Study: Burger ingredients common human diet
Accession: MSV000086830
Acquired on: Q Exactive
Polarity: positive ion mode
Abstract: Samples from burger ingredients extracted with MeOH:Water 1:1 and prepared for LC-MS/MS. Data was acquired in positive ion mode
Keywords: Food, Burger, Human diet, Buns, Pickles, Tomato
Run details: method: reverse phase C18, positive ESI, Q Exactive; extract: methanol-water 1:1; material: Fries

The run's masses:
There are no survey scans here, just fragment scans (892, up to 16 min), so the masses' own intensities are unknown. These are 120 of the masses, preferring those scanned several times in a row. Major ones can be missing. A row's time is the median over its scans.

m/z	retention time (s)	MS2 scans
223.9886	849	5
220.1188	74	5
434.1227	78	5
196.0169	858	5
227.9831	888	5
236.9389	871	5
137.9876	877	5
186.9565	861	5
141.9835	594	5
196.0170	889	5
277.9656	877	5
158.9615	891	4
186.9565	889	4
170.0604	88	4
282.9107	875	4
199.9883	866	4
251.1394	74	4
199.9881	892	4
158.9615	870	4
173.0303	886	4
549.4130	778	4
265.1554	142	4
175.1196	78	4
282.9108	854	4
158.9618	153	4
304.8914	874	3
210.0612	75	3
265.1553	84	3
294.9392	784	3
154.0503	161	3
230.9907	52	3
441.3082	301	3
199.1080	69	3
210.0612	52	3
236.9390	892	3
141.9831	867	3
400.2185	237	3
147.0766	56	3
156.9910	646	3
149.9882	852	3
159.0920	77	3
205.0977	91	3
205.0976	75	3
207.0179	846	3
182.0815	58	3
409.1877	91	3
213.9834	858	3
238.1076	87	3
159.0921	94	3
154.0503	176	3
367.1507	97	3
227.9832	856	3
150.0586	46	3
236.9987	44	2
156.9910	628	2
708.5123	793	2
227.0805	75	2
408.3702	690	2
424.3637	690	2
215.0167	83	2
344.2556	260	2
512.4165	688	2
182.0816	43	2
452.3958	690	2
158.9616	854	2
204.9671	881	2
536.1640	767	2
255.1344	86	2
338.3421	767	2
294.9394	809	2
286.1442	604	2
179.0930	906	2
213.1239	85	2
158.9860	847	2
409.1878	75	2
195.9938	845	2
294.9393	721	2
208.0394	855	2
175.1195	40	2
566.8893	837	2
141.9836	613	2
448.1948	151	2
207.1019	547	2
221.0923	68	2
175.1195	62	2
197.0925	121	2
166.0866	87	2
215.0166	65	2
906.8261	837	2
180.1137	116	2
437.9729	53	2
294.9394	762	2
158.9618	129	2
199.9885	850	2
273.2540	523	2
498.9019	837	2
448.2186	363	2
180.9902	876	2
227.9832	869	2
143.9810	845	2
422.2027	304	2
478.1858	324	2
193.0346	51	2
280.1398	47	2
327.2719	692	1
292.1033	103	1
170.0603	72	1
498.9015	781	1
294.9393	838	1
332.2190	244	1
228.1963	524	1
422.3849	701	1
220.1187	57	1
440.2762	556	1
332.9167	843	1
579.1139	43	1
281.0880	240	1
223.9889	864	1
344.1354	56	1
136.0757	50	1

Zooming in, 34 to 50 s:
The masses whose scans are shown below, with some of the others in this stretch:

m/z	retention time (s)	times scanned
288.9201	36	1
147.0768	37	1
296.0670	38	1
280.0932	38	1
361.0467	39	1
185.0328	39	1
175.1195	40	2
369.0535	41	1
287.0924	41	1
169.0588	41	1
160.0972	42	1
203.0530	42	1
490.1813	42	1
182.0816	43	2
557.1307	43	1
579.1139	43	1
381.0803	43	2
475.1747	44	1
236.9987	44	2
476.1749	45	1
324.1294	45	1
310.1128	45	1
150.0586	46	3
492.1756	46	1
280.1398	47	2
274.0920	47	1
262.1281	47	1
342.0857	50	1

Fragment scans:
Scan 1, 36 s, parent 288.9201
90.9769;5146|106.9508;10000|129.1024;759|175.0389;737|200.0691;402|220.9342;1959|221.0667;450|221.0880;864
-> Reads as inorganic or metal-containing ion.

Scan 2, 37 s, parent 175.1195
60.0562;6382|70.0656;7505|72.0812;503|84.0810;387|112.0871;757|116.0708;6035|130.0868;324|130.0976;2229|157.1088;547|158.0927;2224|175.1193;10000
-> C6H14N4O2, seen as [M+H]+. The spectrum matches Arginine, NC(CCCNC(=N)N)C(=O)O (MSI level 2). Compound class: Carboxylic acids and derivatives.
Peak assignments:
  175.1193 = precursor
  158.0927 = C6H12N3O2+
  157.1088 = C6H13N4O+
  130.0976 = C5H12N3O+
  116.0708 = C5H10NO2+
  112.0871 = C5H10N3+
  72.0812 = C4H10N+
  70.0656 = C4H8N+

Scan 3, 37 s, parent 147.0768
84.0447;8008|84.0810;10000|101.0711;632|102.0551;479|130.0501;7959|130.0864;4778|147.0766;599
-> Composition C5H11N2O3+; not identified further. Class: Carboxylic acids and derivatives.
Peak assignments:
  147.0766 = precursor
  130.0501 = C5H8NO3+
  102.0551 = C4H8NO2+
  101.0711 = C4H9N2O+
  84.0447 = C4H6NO+

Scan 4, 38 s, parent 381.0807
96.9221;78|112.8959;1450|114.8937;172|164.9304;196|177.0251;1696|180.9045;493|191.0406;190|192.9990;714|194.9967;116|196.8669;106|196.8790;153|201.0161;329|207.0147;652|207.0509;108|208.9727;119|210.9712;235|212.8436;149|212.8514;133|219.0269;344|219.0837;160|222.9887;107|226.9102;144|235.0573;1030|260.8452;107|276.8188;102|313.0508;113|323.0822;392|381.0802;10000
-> Precursor loses C6H10O5 to 219.0269, C6H12O6 to 201.0161.

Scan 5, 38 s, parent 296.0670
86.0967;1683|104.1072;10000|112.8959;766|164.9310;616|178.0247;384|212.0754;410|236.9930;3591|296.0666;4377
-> C8H20NO6P, seen as [M+K]+; assigned to Glycero-3-phosphocholine, C[N+](C)(C)CCOP(=O)([O-])OCC(O)CO. Class: Glycerophospholipids.
Candidates for C8H20NO6P [M+K]+, with the chance of each:
  Glycero-3-phosphocholine, C[N+](C)(C)CCOP(=O)([O-])OCC(O)CO: 0.92
  something else: 0.08
Peak assignments:
  296.0666 = precursor
  236.9930 = C5H11KO6P+
  104.1072 = C5H14NO+ choline
  86.0967 = C5H12N+

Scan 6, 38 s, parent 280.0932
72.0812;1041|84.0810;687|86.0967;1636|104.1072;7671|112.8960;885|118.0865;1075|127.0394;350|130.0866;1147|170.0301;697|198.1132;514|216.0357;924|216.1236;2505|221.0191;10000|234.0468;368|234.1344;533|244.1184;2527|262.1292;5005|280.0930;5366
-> Elutes with scan 5, and the two masses fit one molecule, C8H20NO6P, as [M+K]+ there and [M+Na]+ here. [M+Na]+ of C8H20NO6P; best candidate, uncertain: Glycero-3-phosphocholine, C[N+](C)(C)CCOP(=O)([O-])OCC(O)CO. Class: Glycerophospholipids.
Candidates for C8H20NO6P [M+Na]+, with the chance of each:
  Glycero-3-phosphocholine, C[N+](C)(C)CCOP(=O)([O-])OCC(O)CO: 0.65
  beta-glycerylphosphocholine, C[N+](C)(C)CCOP(=O)([O-])OC(CO)CO: 0.08
  something else: 0.27
Peak assignments:
  280.0930 = precursor
  221.0191 = C5H11NaO6P+
  130.0866 = C6H12NO2+
  118.0865 = C5H12NO2+
  104.1072 = C5H14NO+
  86.0967 = C5H12N+
  84.0810 = C5H10N+
  72.0812 = C4H10N+

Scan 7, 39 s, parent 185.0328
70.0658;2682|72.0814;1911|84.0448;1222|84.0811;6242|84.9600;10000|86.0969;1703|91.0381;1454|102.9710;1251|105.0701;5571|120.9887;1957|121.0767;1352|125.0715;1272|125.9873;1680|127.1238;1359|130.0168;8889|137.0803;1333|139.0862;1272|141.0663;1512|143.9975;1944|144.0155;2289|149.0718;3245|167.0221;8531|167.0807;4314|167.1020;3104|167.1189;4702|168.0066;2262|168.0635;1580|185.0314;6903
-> Composition C5H10KN2O3+; not identified further. Another ion of the same compound would help confirm this.

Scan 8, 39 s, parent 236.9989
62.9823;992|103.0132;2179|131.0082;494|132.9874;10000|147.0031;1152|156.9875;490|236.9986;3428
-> Reads as inorganic or metal-containing ion. A better scan would help confirm this.

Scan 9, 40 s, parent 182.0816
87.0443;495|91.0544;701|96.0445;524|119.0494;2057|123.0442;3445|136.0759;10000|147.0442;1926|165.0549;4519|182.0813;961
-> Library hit: Tyrosine; C9H11NO3; [M+H]+; NC(Cc1ccc(O)cc1)C(=O)O. Belongs to Organic acids and derivatives > Carboxylic acids and derivatives.
Peak assignments:
  182.0813 = precursor
  165.0549 = C9H9O3+
  147.0442 = C9H7O2+
  136.0759 = C8H10NO+
  123.0442 = C7H7O2+
  119.0494 = C8H7O+
  91.0544 = C7H7+

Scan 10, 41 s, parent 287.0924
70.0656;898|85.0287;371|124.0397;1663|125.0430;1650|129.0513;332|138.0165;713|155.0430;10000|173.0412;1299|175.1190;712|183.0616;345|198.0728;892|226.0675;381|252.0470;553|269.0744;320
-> Fragments with one fitting formula: 124.0397 C6H6NO2+, 70.0656 C4H8N+.

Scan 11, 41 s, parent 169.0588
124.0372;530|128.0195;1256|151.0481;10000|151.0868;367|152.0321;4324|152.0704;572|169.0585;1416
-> C5H10N2O3, seen as [M+Na]+; assigned to Glutamine, NC(=O)CCC(N)C(=O)O. Class: Carboxylic acids and derivatives.
Candidates for C5H10N2O3 [M+Na]+, with the chance of each:
  Glutamine, NC(=O)CCC(N)C(=O)O: 0.92
  something else: 0.08
Peak assignments:
  169.0585 = precursor
  152.0321 = C5H7NNaO3+
  151.0481 = C5H8N2NaO2+
  124.0372 = C4H7NNaO2+

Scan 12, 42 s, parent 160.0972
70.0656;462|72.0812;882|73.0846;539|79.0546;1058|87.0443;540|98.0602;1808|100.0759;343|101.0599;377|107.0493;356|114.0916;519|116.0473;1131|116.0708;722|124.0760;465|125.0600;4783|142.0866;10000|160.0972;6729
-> Composition C7H14NO3+; not identified further.
Peak assignments:
  160.0972 = precursor
  142.0866 = C7H12NO2+
  125.0600 = C7H9O2+
  124.0760 = C7H10NO+
  116.0708 = C5H10NO2+
  114.0916 = C6H12NO+
  98.0602 = C5H8NO+
  87.0443 = C4H7O2+
  79.0546 = C6H7+
  72.0812 = C4H10N+
  70.0656 = C4H8N+

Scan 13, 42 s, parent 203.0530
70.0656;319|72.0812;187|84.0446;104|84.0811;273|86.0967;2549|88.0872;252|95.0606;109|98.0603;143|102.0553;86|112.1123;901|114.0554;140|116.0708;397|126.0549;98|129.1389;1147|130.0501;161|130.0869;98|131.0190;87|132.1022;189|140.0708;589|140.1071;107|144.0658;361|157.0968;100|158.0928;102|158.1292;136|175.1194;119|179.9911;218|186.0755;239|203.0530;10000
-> Fragments with one fitting formula: 130.0501 C5H8NO3+, 98.0603 C5H8NO+.

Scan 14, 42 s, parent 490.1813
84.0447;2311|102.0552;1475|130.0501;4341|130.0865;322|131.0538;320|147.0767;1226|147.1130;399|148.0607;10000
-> Probably not a sample metabolite as such: magnesium adduct ion, MgC17H30N4O11+.

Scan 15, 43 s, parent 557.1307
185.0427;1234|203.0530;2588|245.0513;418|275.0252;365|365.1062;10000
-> Ion formula probably C18H30NaO18+.
Peak assignments:
  365.1062 = C12H22NaO11+
  245.0513 = C6H13O10+
  203.0530 = C6H12NaO6+
  185.0427 = C6H10NaO5+

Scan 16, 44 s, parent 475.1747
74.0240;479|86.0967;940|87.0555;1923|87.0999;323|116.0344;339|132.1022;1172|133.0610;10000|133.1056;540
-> Fragments with one fitting formula: 132.1022 C6H14NO2+, 87.0555 C3H7N2O+, 86.0967 C5H12N+. Ranked ion formulas (unconfirmed): C20H31N2O9S+, score 0.21.

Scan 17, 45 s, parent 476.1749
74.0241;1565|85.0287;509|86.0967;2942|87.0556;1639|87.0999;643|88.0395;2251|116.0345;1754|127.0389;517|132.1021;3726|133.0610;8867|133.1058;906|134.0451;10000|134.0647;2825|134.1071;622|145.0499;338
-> Fragments with one fitting formula: 132.1021 C6H14NO2+, 127.0389 C6H7O3+, 116.0345 C4H6NO3+, 88.0395 C3H6NO2+, 87.0556 C3H7N2O+, 86.0967 C5H12N+, 85.0287 C4H5O2+, 74.0241 C2H4NO2+. Often a marker: 86.0967 (leucine or isoleucine immonium); isomers are possible.

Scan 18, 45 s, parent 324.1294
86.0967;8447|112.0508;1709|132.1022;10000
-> Ion formula probably C12H22NO9+. Another ion of the same compound would help confirm this.
Peak assignments:
  132.1022 = C6H14NO2+
  86.0967 = C5H12N+

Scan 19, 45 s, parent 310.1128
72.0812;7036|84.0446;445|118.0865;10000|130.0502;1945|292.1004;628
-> Likely formula C11H19NO9 ([M+H]+, ion C11H20NO9+).
Candidates for C11H19NO9 [M+H]+, with the chance of each:
  CC(C)C(NC(=O)C(O)C(O)C(O)C(O)C(=O)O)C(=O)O (in silico): 0.16
  something else: 0.84
Peak assignments:
  130.0502 = C5H8NO3+
  118.0865 = C5H12NO2+
  84.0446 = C4H6NO+
  72.0812 = C4H10N+

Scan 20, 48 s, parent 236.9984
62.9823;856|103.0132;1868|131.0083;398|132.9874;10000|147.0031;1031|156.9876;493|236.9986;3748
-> Reads as inorganic or metal-containing ion. A better scan would help confirm this.

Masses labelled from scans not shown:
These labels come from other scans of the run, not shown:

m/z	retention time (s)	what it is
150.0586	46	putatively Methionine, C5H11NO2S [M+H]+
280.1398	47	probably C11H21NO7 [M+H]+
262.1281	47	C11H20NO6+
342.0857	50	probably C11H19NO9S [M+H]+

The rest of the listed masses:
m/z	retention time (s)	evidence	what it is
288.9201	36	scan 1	probably an inorganic or metal-containing ion
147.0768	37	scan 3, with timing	probably [M+H]+ of the molecule that gives 169.0588 (Glutamine)
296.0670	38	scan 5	Glycero-3-phosphocholine, C8H20NO6P [M+K]+
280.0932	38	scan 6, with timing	probably [M+Na]+ of the molecule that gives 296.0670 (Glycero-3-phosphocholine)
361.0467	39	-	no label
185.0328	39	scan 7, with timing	probably [M+K]+ of the molecule that gives 169.0588 (Glutamine)
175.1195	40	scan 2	putatively Arginine, C6H14N4O2 [M+H]+
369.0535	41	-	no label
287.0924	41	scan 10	no label
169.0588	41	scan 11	Glutamine, C5H10N2O3 [M+Na]+
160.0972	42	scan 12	C7H14NO3+
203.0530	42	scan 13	no label
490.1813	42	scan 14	probably a magnesium adduct ion
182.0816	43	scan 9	putatively Tyrosine, C9H11NO3 [M+H]+
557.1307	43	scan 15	tentatively C18H30NaO18+
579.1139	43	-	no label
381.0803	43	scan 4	no label
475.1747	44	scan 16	no label
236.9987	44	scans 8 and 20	probably an inorganic or metal-containing ion
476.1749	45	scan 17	no label
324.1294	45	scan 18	tentatively C12H22NO9+
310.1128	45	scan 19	probably C11H19NO9 [M+H]+
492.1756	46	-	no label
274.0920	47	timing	probably [M+H-2H2O]+ of the molecule that gives 310.1128 (C11H19NO9)

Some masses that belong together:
- At 38 s, 2 masses probably come from one molecule, Glycero-3-phosphocholine (C8H20NO6P): 296.0670 [M+K]+ and 280.0932 [M+Na]+.
- At 41 s, 3 masses probably come from one molecule, Glutamine (C5H10N2O3): 169.0588 [M+Na]+, 147.0768 [M+H]+ and 185.0328 [M+K]+.
- At 45 s, 2 masses probably come from one molecule, C11H19NO9: 310.1128 [M+H]+ and 274.0920 [M+H-2H2O]+.